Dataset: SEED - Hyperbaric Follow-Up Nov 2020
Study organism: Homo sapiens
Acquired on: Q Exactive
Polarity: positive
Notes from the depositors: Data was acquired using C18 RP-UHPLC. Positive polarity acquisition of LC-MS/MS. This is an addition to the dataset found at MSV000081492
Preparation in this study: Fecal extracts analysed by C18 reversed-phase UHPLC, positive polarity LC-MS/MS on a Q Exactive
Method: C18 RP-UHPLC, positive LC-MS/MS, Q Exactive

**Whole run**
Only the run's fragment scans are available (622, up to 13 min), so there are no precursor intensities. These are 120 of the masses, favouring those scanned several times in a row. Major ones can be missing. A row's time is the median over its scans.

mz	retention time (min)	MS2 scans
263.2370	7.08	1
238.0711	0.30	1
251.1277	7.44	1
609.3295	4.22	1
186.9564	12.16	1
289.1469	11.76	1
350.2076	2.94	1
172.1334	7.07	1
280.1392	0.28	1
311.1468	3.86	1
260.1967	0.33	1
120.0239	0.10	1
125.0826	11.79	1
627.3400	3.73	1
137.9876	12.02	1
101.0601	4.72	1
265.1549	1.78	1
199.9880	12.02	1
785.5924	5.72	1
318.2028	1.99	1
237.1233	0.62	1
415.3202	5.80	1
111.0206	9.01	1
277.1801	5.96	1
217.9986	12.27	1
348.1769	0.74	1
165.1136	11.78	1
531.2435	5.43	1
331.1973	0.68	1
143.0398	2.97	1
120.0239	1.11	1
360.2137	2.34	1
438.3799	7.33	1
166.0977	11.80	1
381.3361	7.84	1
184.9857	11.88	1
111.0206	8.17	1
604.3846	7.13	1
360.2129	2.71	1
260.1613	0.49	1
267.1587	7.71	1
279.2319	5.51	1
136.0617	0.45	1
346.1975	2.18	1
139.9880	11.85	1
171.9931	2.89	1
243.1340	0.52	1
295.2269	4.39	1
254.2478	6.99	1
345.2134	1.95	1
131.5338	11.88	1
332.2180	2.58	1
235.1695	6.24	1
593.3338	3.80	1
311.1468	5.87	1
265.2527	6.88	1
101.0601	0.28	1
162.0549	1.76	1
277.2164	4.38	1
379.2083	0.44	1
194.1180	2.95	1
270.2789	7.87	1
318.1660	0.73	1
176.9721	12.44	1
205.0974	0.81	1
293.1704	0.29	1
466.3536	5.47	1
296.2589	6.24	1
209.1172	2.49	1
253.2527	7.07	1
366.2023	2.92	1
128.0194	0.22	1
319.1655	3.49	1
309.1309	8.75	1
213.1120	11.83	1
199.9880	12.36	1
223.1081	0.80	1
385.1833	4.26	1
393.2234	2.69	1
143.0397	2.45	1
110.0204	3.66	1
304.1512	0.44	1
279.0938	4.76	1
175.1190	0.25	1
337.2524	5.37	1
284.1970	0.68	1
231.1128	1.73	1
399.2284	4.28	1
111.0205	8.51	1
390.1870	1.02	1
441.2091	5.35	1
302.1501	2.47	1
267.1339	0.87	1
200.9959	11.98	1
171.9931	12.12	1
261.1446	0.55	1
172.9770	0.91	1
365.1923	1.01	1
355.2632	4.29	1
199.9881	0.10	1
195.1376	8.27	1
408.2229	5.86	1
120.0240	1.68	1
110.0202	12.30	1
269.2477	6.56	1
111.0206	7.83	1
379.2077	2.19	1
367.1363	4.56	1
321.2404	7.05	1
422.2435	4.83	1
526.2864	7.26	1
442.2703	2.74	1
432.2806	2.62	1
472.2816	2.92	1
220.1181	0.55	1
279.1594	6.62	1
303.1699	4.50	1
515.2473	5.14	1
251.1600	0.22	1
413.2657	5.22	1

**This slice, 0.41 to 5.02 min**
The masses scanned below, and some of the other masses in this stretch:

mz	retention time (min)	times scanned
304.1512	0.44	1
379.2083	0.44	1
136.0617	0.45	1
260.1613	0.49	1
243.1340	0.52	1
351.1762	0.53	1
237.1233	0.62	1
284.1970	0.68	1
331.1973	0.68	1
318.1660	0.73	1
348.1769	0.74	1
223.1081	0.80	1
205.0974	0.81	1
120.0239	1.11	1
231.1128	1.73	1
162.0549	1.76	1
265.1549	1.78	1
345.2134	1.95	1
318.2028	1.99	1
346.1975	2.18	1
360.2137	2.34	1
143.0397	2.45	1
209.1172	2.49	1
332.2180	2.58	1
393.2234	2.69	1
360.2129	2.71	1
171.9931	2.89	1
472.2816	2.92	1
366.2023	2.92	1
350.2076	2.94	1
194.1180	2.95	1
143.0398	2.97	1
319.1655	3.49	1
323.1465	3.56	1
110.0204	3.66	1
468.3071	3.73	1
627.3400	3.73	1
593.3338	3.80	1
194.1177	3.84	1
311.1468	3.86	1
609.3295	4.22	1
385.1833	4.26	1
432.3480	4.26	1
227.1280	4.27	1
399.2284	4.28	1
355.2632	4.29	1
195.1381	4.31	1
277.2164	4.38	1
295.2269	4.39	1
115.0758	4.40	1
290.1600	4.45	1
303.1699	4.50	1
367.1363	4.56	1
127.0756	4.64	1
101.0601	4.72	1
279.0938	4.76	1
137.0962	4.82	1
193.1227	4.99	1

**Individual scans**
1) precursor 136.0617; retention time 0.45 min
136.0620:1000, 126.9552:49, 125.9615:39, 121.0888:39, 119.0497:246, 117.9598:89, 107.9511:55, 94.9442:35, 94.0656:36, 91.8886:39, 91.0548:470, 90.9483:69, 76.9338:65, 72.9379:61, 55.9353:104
Best ion formula, uncertain: C5H6N5+. This spectrum alone may not be enough to confirm it.

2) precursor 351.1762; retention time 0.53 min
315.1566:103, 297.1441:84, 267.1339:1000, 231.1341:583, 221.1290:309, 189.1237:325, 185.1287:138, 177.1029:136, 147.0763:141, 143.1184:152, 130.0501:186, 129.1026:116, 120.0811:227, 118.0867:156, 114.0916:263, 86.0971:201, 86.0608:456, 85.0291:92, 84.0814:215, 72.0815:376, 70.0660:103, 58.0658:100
Likely formula C14H26N2O8 ([M+H]+, ion C14H27N2O8+). Class: Carboxylic acids and derivatives.
Peak formulas, by exact mass: 315.1566 C14H23N2O6+ loss of 2 H2O; 267.1339 C13H19N2O4+; 231.1341 C10H19N2O4+; 221.1290 C12H17N2O2+; 189.1237 C8H17N2O3+; 185.1287 C9H17N2O2+; 177.1029 C10H13N2O+; 147.0763 C5H11N2O3+; 143.1184 C7H15N2O+; 130.0501 C5H8NO3+; 129.1026 C6H13N2O+; 120.0811 C8H10N+; 118.0867 C5H12NO2+; 114.0916 C6H12NO+; 86.0971 C5H12N+; 86.0608 C4H8NO+; 85.0291 C4H5O2+; 84.0814 C5H10N+; 72.0815 C4H10N+; 70.0660 C4H8N+; 58.0658 C3H8N+

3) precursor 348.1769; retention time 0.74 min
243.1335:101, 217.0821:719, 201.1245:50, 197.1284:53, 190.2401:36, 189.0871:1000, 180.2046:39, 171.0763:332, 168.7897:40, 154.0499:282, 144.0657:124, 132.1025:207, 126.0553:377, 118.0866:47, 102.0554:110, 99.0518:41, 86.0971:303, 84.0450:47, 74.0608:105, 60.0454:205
Likely formula C14H25N3O7 ([M+H]+, ion C14H26N3O7+). Class: Carboxylic acids and derivatives.
Possible structures for C14H25N3O7 [M+H]+ (probability): Ser-Glu-Leu, CC(C)CC(NC(=O)C(CCC(=O)O)NC(=O)C(N)CO)C(=O)O (24%); Ser-Glu-Ile, CCC(C)C(NC(=O)C(CCC(=O)O)NC(=O)C(N)CO)C(=O)O (7%); something else (69%)
Peak formulas, by exact mass: 243.1335 C11H19N2O4+; 217.0821 C8H13N2O5+; 201.1245 C9H17N2O3+; 197.1284 C10H17N2O2+; 189.0871 C7H13N2O4+; 171.0763 C7H11N2O3+; 154.0499 C7H8NO3+; 144.0657 C6H10NO3+; 132.1025 C6H14NO2+; 126.0553 C6H8NO2+; 118.0866 C5H12NO2+; 102.0554 C4H8NO2+; 86.0971 C5H12N+; 84.0450 C4H6NO+; 74.0608 C3H8NO+; 60.0454 C2H6NO+

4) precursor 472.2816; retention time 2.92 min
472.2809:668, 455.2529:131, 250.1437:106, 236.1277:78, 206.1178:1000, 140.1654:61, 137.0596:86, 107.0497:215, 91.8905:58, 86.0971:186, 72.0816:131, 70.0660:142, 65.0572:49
Likely formula C26H37N3O5 ([M+H]+, ion C26H38N3O5+). Class: Phenols.
Possible structures for C26H37N3O5 [M+H]+ (probability): COc1cc(CCC(=O)NCCCCNCCCNC(=O)CCc2ccc(O)cc2)ccc1O (in silico) (18%); something else (82%)
Peak formulas, by exact mass: 472.2809 C26H38N3O5+ (precursor); 250.1437 C14H20NO3+; 236.1277 C13H18NO3+; 206.1178 C12H16NO2+; 137.0596 C8H9O2+; 107.0497 C7H7O+; 86.0971 C5H12N+; 72.0816 C4H10N+; 70.0660 C4H8N+

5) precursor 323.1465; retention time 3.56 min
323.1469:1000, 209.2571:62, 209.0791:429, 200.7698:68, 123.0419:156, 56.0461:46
The ion is C15H24NaO6+.
Peak formulas, by exact mass: 323.1469 C15H24NaO6+ (precursor); 209.0791 C9H14NaO4+; 123.0419 C5H8NaO2+

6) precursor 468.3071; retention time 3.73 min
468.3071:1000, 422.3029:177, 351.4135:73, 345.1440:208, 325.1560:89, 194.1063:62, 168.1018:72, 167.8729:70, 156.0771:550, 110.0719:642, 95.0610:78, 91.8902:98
Likely formula C24H41N3O6 ([M+H]+, ion C24H42N3O6+). Class: Carboxylic acids and derivatives.
Peak formulas, by exact mass: 468.3071 C24H42N3O6+ (precursor); 422.3029 C23H40N3O4+ loss of CH2O2; 168.1018 C9H14NO2+; 156.0771 C6H10N3O2+; 110.0719 C5H8N3+; 95.0610 C5H7N2+

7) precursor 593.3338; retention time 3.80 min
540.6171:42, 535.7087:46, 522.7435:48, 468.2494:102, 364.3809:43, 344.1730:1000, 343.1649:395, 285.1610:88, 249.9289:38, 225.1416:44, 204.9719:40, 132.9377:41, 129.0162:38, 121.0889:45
Likely formula C33H44N4O6 ([M+H]+, ion C33H45N4O6+). Class: Tetrapyrroles and derivatives.
Possible structures for C33H44N4O6 [M+H]+ (probability): CCC1=C(C)C(Cc2[nH]c(C=C3N=C(CC4NC(=O)C(C)C4CC)C(C)=C3CCC(=O)O)c(CCC(=O)O)c2C)NC1=O (in silico) (16%); something else (84%)
Peak formulas, by exact mass: 468.2494 C26H34N3O5+; 344.1730 C19H24N2O4+•; 343.1649 C19H23N2O4+; 285.1610 C17H21N2O2+

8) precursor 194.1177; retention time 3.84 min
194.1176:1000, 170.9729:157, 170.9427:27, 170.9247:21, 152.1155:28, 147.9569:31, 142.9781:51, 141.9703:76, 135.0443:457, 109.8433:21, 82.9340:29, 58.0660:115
[M]+ of C11H16NO2; best candidate, uncertain: (4-carboxyphenyl)methyl-trimethylazanium, C[N+](C)(C)Cc1ccc(C(=O)O)cc1. This scan alone may not settle the call.
Possible structures for C11H16NO2 [M]+ (probability): (4-carboxyphenyl)methyl-trimethylazanium, C[N+](C)(C)Cc1ccc(C(=O)O)cc1 (53%); (3-carboxyphenyl)methyl-trimethylazanium, C[N+](C)(C)Cc1cccc(C(=O)O)c1 (6%); something else (41%)
Peak formulas, by exact mass: 194.1176 C11H16NO2+ (precursor); 135.0443 C8H7O2+ loss of C3H9N; 58.0660 C3H8N+

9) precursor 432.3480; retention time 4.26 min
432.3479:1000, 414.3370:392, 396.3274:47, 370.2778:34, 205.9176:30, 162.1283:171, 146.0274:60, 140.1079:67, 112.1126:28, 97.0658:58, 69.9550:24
Likely formula C27H45NO3 ([M+H]+, ion C27H46NO3+). Class: Steroids and steroid derivatives.
Possible structures for C27H45NO3 [M+H]+ (probability): Peimine, CC1CCC2N(C1)CC1C3CC4C(CC(O)C5CC(O)CCC54C)C3CCC1C2(C)O (38%); CC1CCC2C(C)C3CC(O)C4C(CC5C4CC(O)C4CC(O)CCC45C)C3CN2C1 (4%); CC1CCC(C(C)(O)C2C(O)CC3C4CCC5CC(O)CCC5(C)C4CCC32C)=NC1 (in silico) (3%); something else (55%)
Peak formulas, by exact mass: 432.3479 C27H46NO3+ (precursor); 414.3370 C27H44NO2+ loss of H2O; 396.3274 C27H42NO+ loss of 2 H2O; 162.1283 C11H16N+; 140.1079 C8H14NO+; 112.1126 C7H14N+; 97.0658 C6H9O+

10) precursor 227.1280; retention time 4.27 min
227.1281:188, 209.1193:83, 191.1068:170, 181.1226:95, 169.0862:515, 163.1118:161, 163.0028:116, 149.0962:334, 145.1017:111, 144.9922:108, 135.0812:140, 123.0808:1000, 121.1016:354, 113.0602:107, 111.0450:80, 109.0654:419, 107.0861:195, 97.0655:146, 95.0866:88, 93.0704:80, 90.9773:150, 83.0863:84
Likely formula C12H18O4 ([M+H]+, ion C12H19O4+).
Peak formulas, by exact mass: 227.1281 C12H19O4+ (precursor); 191.1068 C12H15O2+ loss of 2 H2O; 181.1226 C11H17O2+ loss of CH2O2; 169.0862 C9H13O3+ loss of C3H6O; 163.1118 C11H15O+ loss of CH2O2 + H2O; 149.0962 C10H13O+ loss of C2H6O3; 145.1017 C11H13+; 135.0812 C9H11O+ loss of C3H8O3; 123.0808 C8H11O+; 121.1016 C9H13+; 113.0602 C6H9O2+; 111.0450 C6H7O2+; 109.0654 C7H9O+; 107.0861 C8H11+; 97.0655 C6H9O+; 95.0866 C7H11+; 93.0704 C7H9+; 83.0863 C6H11+

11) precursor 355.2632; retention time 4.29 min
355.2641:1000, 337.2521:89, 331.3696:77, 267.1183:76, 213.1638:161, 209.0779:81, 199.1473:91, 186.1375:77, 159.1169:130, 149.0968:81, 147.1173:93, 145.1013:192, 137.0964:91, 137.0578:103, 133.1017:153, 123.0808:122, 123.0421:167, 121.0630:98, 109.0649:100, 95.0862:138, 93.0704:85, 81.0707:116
The ion is C24H35O2+.
Possible structures (probability): CCC12CCC3C4CCC(=O)C=C4C(C)CC3C1C1CC1C21CCCO1 as [M+H]+ (5%); Apocholic acid, CC(CCC(=O)O)C1CCC2=C3CCC4CC(O)CCC4(C)C3CC(O)C21C as [M+H-2H2O]+ (5%); CCC1CC2=CC(=O)CCC2C2CCC3(CC)C(CCC34C=CCO4)C12 as [M+H]+ (4%); CCC1CC2=CC(=O)CCC2C2CCC3(C)C(C4CC4C34CCCO4)C12 as [M+H]+ (3%); something else (83%)
Peak formulas, by exact mass: 355.2641 C24H35O2+ (precursor); 213.1638 C16H21+; 159.1169 C12H15+; 149.0968 C10H13O+; 147.1173 C11H15+; 145.1013 C11H13+; 137.0964 C9H13O+; 133.1017 C10H13+; 123.0808 C8H11O+; 109.0649 C7H9O+; 95.0862 C7H11+; 93.0704 C7H9+; 81.0707 C6H9+

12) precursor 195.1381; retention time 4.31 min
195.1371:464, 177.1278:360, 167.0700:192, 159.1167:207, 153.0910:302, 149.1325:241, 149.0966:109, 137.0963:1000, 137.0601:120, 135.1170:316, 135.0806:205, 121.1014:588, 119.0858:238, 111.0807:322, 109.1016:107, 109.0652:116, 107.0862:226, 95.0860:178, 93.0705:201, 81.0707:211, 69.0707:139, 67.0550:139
The ion is C12H19O2+.
Peak formulas, by exact mass: 195.1371 C12H19O2+ (precursor); 177.1278 C12H17O+ loss of H2O; 159.1167 C12H15+ loss of 2 H2O; 153.0910 C9H13O2+ loss of C3H6; 149.1325 C11H17+ loss of CH2O2; 149.0966 C10H13O+ loss of C2H6O; 137.0963 C9H13O+ loss of C3H6O; 137.0601 C8H9O2+ loss of C4H10; 135.1170 C10H15+ loss of C2H4O2; 135.0806 C9H11O+ loss of C3H8O; 121.1014 C9H13+ loss of C3H6O2; 119.0858 C9H11+ loss of C3H8O2; 111.0807 C7H11O+ loss of C5H8O; 109.1016 C8H13+ loss of C4H6O2; 109.0652 C7H9O+ loss of C5H10O; 107.0862 C8H11+ loss of C4H8O2; 95.0860 C7H11+; 93.0705 C7H9+; 81.0707 C6H9+; 69.0707 C5H9+; 67.0550 C5H7+

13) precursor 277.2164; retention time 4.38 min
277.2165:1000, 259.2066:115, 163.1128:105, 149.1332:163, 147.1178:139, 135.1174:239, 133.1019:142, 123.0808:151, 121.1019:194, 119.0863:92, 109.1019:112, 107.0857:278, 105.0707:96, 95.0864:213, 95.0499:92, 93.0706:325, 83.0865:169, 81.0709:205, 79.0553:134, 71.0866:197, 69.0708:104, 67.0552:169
The ion is C18H29O2+.
Peak formulas, by exact mass: 277.2165 C18H29O2+ (precursor); 259.2066 C18H27O+ loss of H2O; 163.1128 C11H15O+; 149.1332 C11H17+; 147.1178 C11H15+; 135.1174 C10H15+; 133.1019 C10H13+; 123.0808 C8H11O+; 121.1019 C9H13+; 119.0863 C9H11+; 109.1019 C8H13+; 107.0857 C8H11+; 105.0707 C8H9+; 95.0864 C7H11+; 95.0499 C6H7O+; 93.0706 C7H9+; 83.0865 C6H11+; 81.0709 C6H9+; 79.0553 C6H7+; 71.0866 C5H11+; 69.0708 C5H9+; 67.0552 C5H7+

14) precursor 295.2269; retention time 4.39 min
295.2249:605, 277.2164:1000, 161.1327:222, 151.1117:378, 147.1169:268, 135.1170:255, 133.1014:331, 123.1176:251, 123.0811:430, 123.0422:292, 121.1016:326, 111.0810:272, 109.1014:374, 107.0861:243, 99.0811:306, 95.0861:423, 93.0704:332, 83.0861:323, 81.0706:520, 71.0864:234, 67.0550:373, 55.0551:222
The ion is C18H31O3+.
Peak formulas, by exact mass: 295.2249 C18H31O3+ (precursor); 277.2164 C18H29O2+ loss of H2O; 161.1327 C12H17+; 151.1117 C10H15O+; 147.1169 C11H15+; 135.1170 C10H15+; 133.1014 C10H13+; 123.1176 C9H15+; 123.0811 C8H11O+; 121.1016 C9H13+; 111.0810 C7H11O+; 109.1014 C8H13+; 107.0861 C8H11+; 99.0811 C6H11O+; 95.0861 C7H11+; 93.0704 C7H9+; 83.0861 C6H11+; 81.0706 C6H9+; 71.0864 C5H11+; 67.0550 C5H7+; 55.0551 C4H7+

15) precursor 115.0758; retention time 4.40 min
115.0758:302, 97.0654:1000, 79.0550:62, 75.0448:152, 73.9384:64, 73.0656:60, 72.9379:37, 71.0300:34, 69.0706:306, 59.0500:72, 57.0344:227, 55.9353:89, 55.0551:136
Likely formula C6H10O2 ([M+H]+, ion C6H11O2+).
Possible structures for C6H10O2 [M+H]+ (probability): Hexane-2,5-dione, CC(=O)CCC(C)=O (19%); 4-hydroxyhex-4-en-2-one, CC=C(O)CC(C)=O (8%); 1-prop-1-en-2-yloxypropan-2-one, C=C(C)OCC(C)=O (4%); something else (69%)
Peak formulas, by exact mass: 115.0758 C6H11O2+ (precursor); 97.0654 C6H9O+ loss of H2O; 79.0550 C6H7+ loss of 2 H2O; 75.0448 C3H7O2+ loss of C3H4; 73.0656 C4H9O+ loss of C2H2O; 69.0706 C5H9+ loss of CH2O2; 59.0500 C3H7O+ loss of C3H4O; 57.0344 C3H5O+ loss of C3H6O; 55.0551 C4H7+ loss of C2H4O2

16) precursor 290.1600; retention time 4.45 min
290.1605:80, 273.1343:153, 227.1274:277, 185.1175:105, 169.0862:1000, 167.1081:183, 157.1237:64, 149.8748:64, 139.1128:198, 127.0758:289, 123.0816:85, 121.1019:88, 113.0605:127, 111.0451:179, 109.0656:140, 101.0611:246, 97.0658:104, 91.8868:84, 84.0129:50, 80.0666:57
Likely formula C13H20O6 ([M+NH4]+, ion C13H24NO6+).
Possible structures for C13H20O6 [M+NH4]+ (probability): 6,8-dioxotridecanedioic acid, O=C(O)CCCCC(=O)CC(=O)CCCCC(=O)O (5%); CCC1CC(=O)OC(C)CC(=O)OC(C)CC(=O)O1 (3%); CC(C)(CC(=O)CC(=O)CC(C)(C)C(=O)O)C(=O)O (in silico) (3%); something else (89%)
Peak formulas, by exact mass: 290.1605 C13H24NO6+ (precursor); 273.1343 C13H21O6+ loss of NH3; 227.1274 C12H19O4+ loss of CH5NO2; 185.1175 C10H17O3+; 169.0862 C9H13O3+; 139.1128 C9H15O+; 127.0758 C7H11O2+; 123.0816 C8H11O+; 121.1019 C9H13+; 113.0605 C6H9O2+; 111.0451 C6H7O2+; 109.0656 C7H9O+; 97.0658 C6H9O+

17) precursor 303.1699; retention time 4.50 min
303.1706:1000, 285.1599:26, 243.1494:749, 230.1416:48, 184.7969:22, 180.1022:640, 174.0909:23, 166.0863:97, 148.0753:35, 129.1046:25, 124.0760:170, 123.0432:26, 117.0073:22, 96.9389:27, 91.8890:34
Likely formula C17H22N2O3 ([M+H]+, ion C17H23N2O3+). Class: Tetrapyrroles and derivatives.
Possible structures for C17H22N2O3 [M+H]+ (probability): CCC1=C(C)C(=O)NC1=Cc1[nH]c(C)c(CCC(=O)O)c1C (17%); CCC1=C(C)C(=O)NC1=Cc1[nH]c(C)c(CC(=O)OC)c1C (4%); C=CC1=C(C)C(Cc2[nH]cc(CCC(=O)OC)c2C)NC1=O (4%); something else (75%)
Peak formulas, by exact mass: 303.1706 C17H23N2O3+ (precursor); 243.1494 C15H19N2O+ loss of C2H4O2; 180.1022 C10H14NO2+; 166.0863 C9H12NO2+; 148.0753 C9H10NO+; 124.0760 C7H10NO+

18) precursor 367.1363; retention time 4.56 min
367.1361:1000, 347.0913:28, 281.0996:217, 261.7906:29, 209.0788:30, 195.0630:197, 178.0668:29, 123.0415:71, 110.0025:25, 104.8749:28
The ion is C16H24NaO8+.
Peak formulas, by exact mass: 367.1361 C16H24NaO8+ (precursor); 281.0996 C12H18NaO6+ loss of C4H6O2; 209.0788 C9H14NaO4+; 195.0630 C8H12NaO4+; 123.0415 C5H8NaO2+

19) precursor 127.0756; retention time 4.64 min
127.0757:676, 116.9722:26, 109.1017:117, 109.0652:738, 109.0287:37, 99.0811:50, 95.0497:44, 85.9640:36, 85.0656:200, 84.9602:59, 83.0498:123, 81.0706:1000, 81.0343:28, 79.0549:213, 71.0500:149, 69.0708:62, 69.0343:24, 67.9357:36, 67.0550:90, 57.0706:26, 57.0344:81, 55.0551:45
Likely formula C7H10O2 ([M+H]+, ion C7H11O2+).
Possible structures for C7H10O2 [M+H]+ (probability): 2-methylhex-2-enedial, CC(C=O)=CCCC=O (11%); something else (89%)
Peak formulas, by exact mass: 127.0757 C7H11O2+ (precursor); 109.0652 C7H9O+ loss of H2O; 99.0811 C6H11O+ loss of CO; 95.0497 C6H7O+ loss of CH4O; 85.0656 C5H9O+ loss of C2H2O; 83.0498 C5H7O+ loss of C2H4O; 81.0706 C6H9+ loss of CH2O2; 79.0549 C6H7+ loss of CH4O2; 71.0500 C4H7O+ loss of C3H4O; 69.0708 C5H9+ loss of C2H2O2; 67.0550 C5H7+ loss of C2H4O2; 57.0344 C3H5O+ loss of C4H6O; 55.0551 C4H7+ loss of C3H4O2

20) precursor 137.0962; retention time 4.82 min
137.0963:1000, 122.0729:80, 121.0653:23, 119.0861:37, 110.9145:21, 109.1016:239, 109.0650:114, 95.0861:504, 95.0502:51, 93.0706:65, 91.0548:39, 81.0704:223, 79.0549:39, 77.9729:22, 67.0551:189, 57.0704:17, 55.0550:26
The ion is C9H13O+.
Peak formulas, by exact mass: 137.0963 C9H13O+ (precursor); 122.0729 C8H10O+•; 121.0653 C8H9O+ loss of CH4; 119.0861 C9H11+ loss of H2O; 109.1016 C8H13+ loss of CO; 109.0650 C7H9O+ loss of C2H4; 95.0861 C7H11+ loss of C2H2O; 95.0502 C6H7O+ loss of C3H6; 93.0706 C7H9+ loss of C2H4O; 91.0548 C7H7+ loss of C2H6O; 81.0704 C6H9+ loss of C3H4O; 79.0549 C6H7+ loss of C3H6O; 67.0551 C5H7+ loss of C4H6O; 55.0550 C4H7+ loss of C5H6O

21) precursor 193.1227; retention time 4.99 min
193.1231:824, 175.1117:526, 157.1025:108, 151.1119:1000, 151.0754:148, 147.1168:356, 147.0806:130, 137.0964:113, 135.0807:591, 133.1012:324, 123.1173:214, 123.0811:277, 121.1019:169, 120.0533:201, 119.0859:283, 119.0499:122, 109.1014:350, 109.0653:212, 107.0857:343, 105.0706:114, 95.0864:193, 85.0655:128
The ion is C12H17O2+.
Peak formulas, by exact mass: 193.1231 C12H17O2+ (precursor); 175.1117 C12H15O+ loss of H2O; 151.1119 C10H15O+ loss of C2H2O; 151.0754 C9H11O2+ loss of C3H6; 147.1168 C11H15+ loss of CH2O2; 147.0806 C10H11O+ loss of C2H6O; 137.0964 C9H13O+ loss of C3H4O; 135.0807 C9H11O+ loss of C3H6O; 133.1012 C10H13+ loss of C2H4O2; 123.1173 C9H15+ loss of C3H2O2; 123.0811 C8H11O+ loss of C4H6O; 121.1019 C9H13+ loss of C3H4O2; 119.0859 C9H11+ loss of C3H6O2; 119.0499 C8H7O+ loss of C4H10O; 109.1014 C8H13+ loss of C4H4O2; 109.0653 C7H9O+ loss of C5H8O; 107.0857 C8H11+ loss of C4H6O2; 105.0706 C8H9+ loss of C4H8O2; 95.0864 C7H11+ loss of C5H6O2; 85.0655 C5H9O+

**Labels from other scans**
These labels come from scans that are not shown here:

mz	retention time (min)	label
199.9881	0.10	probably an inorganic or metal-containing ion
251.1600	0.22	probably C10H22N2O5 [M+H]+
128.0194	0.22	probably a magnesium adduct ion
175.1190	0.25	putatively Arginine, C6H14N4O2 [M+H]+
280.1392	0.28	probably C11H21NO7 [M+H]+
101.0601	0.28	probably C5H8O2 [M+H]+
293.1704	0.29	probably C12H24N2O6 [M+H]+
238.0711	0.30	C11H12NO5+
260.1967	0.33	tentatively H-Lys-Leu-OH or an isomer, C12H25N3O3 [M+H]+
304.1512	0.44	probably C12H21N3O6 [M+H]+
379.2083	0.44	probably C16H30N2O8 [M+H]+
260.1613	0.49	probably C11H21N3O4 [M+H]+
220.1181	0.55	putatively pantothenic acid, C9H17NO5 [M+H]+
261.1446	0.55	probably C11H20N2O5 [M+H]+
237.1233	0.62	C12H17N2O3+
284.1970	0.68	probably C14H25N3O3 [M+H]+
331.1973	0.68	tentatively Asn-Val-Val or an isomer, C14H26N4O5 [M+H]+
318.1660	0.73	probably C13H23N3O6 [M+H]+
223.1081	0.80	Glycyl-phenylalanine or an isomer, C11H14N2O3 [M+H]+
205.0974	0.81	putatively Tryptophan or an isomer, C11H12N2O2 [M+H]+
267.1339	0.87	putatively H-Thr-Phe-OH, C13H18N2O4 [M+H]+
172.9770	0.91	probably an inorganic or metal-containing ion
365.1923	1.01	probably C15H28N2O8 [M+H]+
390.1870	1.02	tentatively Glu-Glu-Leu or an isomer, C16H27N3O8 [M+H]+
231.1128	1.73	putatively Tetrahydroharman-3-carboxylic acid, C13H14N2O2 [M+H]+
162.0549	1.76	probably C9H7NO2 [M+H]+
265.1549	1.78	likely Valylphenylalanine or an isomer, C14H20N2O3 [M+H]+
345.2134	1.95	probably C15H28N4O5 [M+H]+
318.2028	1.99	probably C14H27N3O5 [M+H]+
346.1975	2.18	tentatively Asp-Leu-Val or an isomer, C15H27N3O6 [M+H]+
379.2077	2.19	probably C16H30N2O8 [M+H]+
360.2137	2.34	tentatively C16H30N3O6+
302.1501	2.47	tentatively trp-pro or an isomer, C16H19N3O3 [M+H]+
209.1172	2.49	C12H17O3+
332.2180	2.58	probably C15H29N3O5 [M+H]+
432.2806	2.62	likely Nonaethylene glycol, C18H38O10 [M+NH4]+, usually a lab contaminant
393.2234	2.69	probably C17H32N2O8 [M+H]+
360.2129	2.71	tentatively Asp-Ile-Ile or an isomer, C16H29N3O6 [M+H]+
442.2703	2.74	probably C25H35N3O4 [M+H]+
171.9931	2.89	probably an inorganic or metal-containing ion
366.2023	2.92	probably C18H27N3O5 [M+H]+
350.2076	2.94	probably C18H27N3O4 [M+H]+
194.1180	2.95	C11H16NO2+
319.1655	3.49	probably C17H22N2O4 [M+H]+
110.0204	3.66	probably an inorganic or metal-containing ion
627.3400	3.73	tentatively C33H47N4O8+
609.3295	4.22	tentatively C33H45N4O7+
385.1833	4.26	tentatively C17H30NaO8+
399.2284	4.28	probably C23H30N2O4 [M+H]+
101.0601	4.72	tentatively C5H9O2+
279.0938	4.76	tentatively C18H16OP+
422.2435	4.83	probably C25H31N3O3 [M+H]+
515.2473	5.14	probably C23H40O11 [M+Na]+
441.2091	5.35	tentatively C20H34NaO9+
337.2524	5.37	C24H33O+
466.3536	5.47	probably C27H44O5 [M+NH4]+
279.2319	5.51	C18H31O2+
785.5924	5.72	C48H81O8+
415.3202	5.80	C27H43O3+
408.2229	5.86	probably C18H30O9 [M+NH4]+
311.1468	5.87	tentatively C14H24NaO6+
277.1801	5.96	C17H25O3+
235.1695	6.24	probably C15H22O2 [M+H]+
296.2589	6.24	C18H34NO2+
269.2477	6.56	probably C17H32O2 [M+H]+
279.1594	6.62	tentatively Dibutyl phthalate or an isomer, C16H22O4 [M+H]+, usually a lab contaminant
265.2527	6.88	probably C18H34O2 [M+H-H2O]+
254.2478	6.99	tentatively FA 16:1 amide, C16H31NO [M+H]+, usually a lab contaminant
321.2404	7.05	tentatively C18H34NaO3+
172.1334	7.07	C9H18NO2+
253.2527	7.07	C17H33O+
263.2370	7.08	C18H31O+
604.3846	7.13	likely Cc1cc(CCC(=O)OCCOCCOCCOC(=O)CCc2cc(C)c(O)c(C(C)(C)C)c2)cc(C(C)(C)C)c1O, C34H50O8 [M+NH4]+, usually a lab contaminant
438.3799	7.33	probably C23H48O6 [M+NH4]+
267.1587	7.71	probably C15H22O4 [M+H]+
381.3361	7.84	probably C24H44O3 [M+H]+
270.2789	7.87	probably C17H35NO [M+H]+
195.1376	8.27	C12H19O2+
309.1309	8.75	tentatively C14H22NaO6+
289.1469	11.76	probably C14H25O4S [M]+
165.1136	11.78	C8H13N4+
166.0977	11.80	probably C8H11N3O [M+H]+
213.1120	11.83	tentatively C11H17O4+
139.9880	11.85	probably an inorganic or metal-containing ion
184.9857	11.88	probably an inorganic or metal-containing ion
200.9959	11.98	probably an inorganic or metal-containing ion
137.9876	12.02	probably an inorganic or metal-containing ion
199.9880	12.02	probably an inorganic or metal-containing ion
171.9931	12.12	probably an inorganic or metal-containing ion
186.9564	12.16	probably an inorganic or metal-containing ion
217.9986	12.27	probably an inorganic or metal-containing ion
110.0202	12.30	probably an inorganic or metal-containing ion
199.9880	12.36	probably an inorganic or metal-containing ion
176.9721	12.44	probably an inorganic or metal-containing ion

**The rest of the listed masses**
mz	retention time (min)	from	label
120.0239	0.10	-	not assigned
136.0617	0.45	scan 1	tentatively C5H6N5+
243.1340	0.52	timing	probably [M+H-NH3]+ of the molecule that gives 260.1613 (C11H21N3O4)
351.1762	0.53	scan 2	probably C14H26N2O8 [M+H]+
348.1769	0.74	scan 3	probably C14H25N3O7 [M+H]+
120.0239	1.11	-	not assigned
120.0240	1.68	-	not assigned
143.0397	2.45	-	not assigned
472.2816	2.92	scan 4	probably C26H37N3O5 [M+H]+
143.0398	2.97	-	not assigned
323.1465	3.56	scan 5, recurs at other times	C15H24NaO6+ (perhaps background, or a peak's tail)
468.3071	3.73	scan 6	probably C24H41N3O6 [M+H]+
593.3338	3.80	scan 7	probably C33H44N4O6 [M+H]+
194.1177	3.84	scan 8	tentatively (4-carboxyphenyl)methyl-trimethylazanium, C11H16NO2 [M]+, usually a lab contaminant
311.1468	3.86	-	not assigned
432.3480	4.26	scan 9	probably C27H45NO3 [M+H]+
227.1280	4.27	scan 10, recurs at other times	probably C12H18O4 [M+H]+ (perhaps background, or a peak's tail)
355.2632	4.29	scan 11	C24H35O2+
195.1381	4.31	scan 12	C12H19O2+
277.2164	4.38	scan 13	C18H29O2+
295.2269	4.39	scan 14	C18H31O3+
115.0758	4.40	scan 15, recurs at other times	probably C6H10O2 [M+H]+ (perhaps background, or a peak's tail)
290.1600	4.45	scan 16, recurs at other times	probably C13H20O6 [M+NH4]+ (perhaps background, or a peak's tail)
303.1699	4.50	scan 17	probably C17H22N2O3 [M+H]+
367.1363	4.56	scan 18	C16H24NaO8+
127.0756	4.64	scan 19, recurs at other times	probably C7H10O2 [M+H]+ (perhaps background, or a peak's tail)
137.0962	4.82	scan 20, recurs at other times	C9H13O+ (perhaps background, or a peak's tail)
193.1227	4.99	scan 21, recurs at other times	C12H17O2+ (perhaps background, or a peak's tail)
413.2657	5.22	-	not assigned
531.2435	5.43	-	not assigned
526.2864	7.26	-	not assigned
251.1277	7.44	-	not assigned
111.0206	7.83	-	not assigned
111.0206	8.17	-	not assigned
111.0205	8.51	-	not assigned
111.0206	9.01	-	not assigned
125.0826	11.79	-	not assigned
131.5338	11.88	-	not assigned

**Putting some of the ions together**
- At 0.49 min, 2 masses probably come from one molecule, C11H21N3O4: 260.1613 [M+H]+ and 243.1340 [M+H-NH3]+.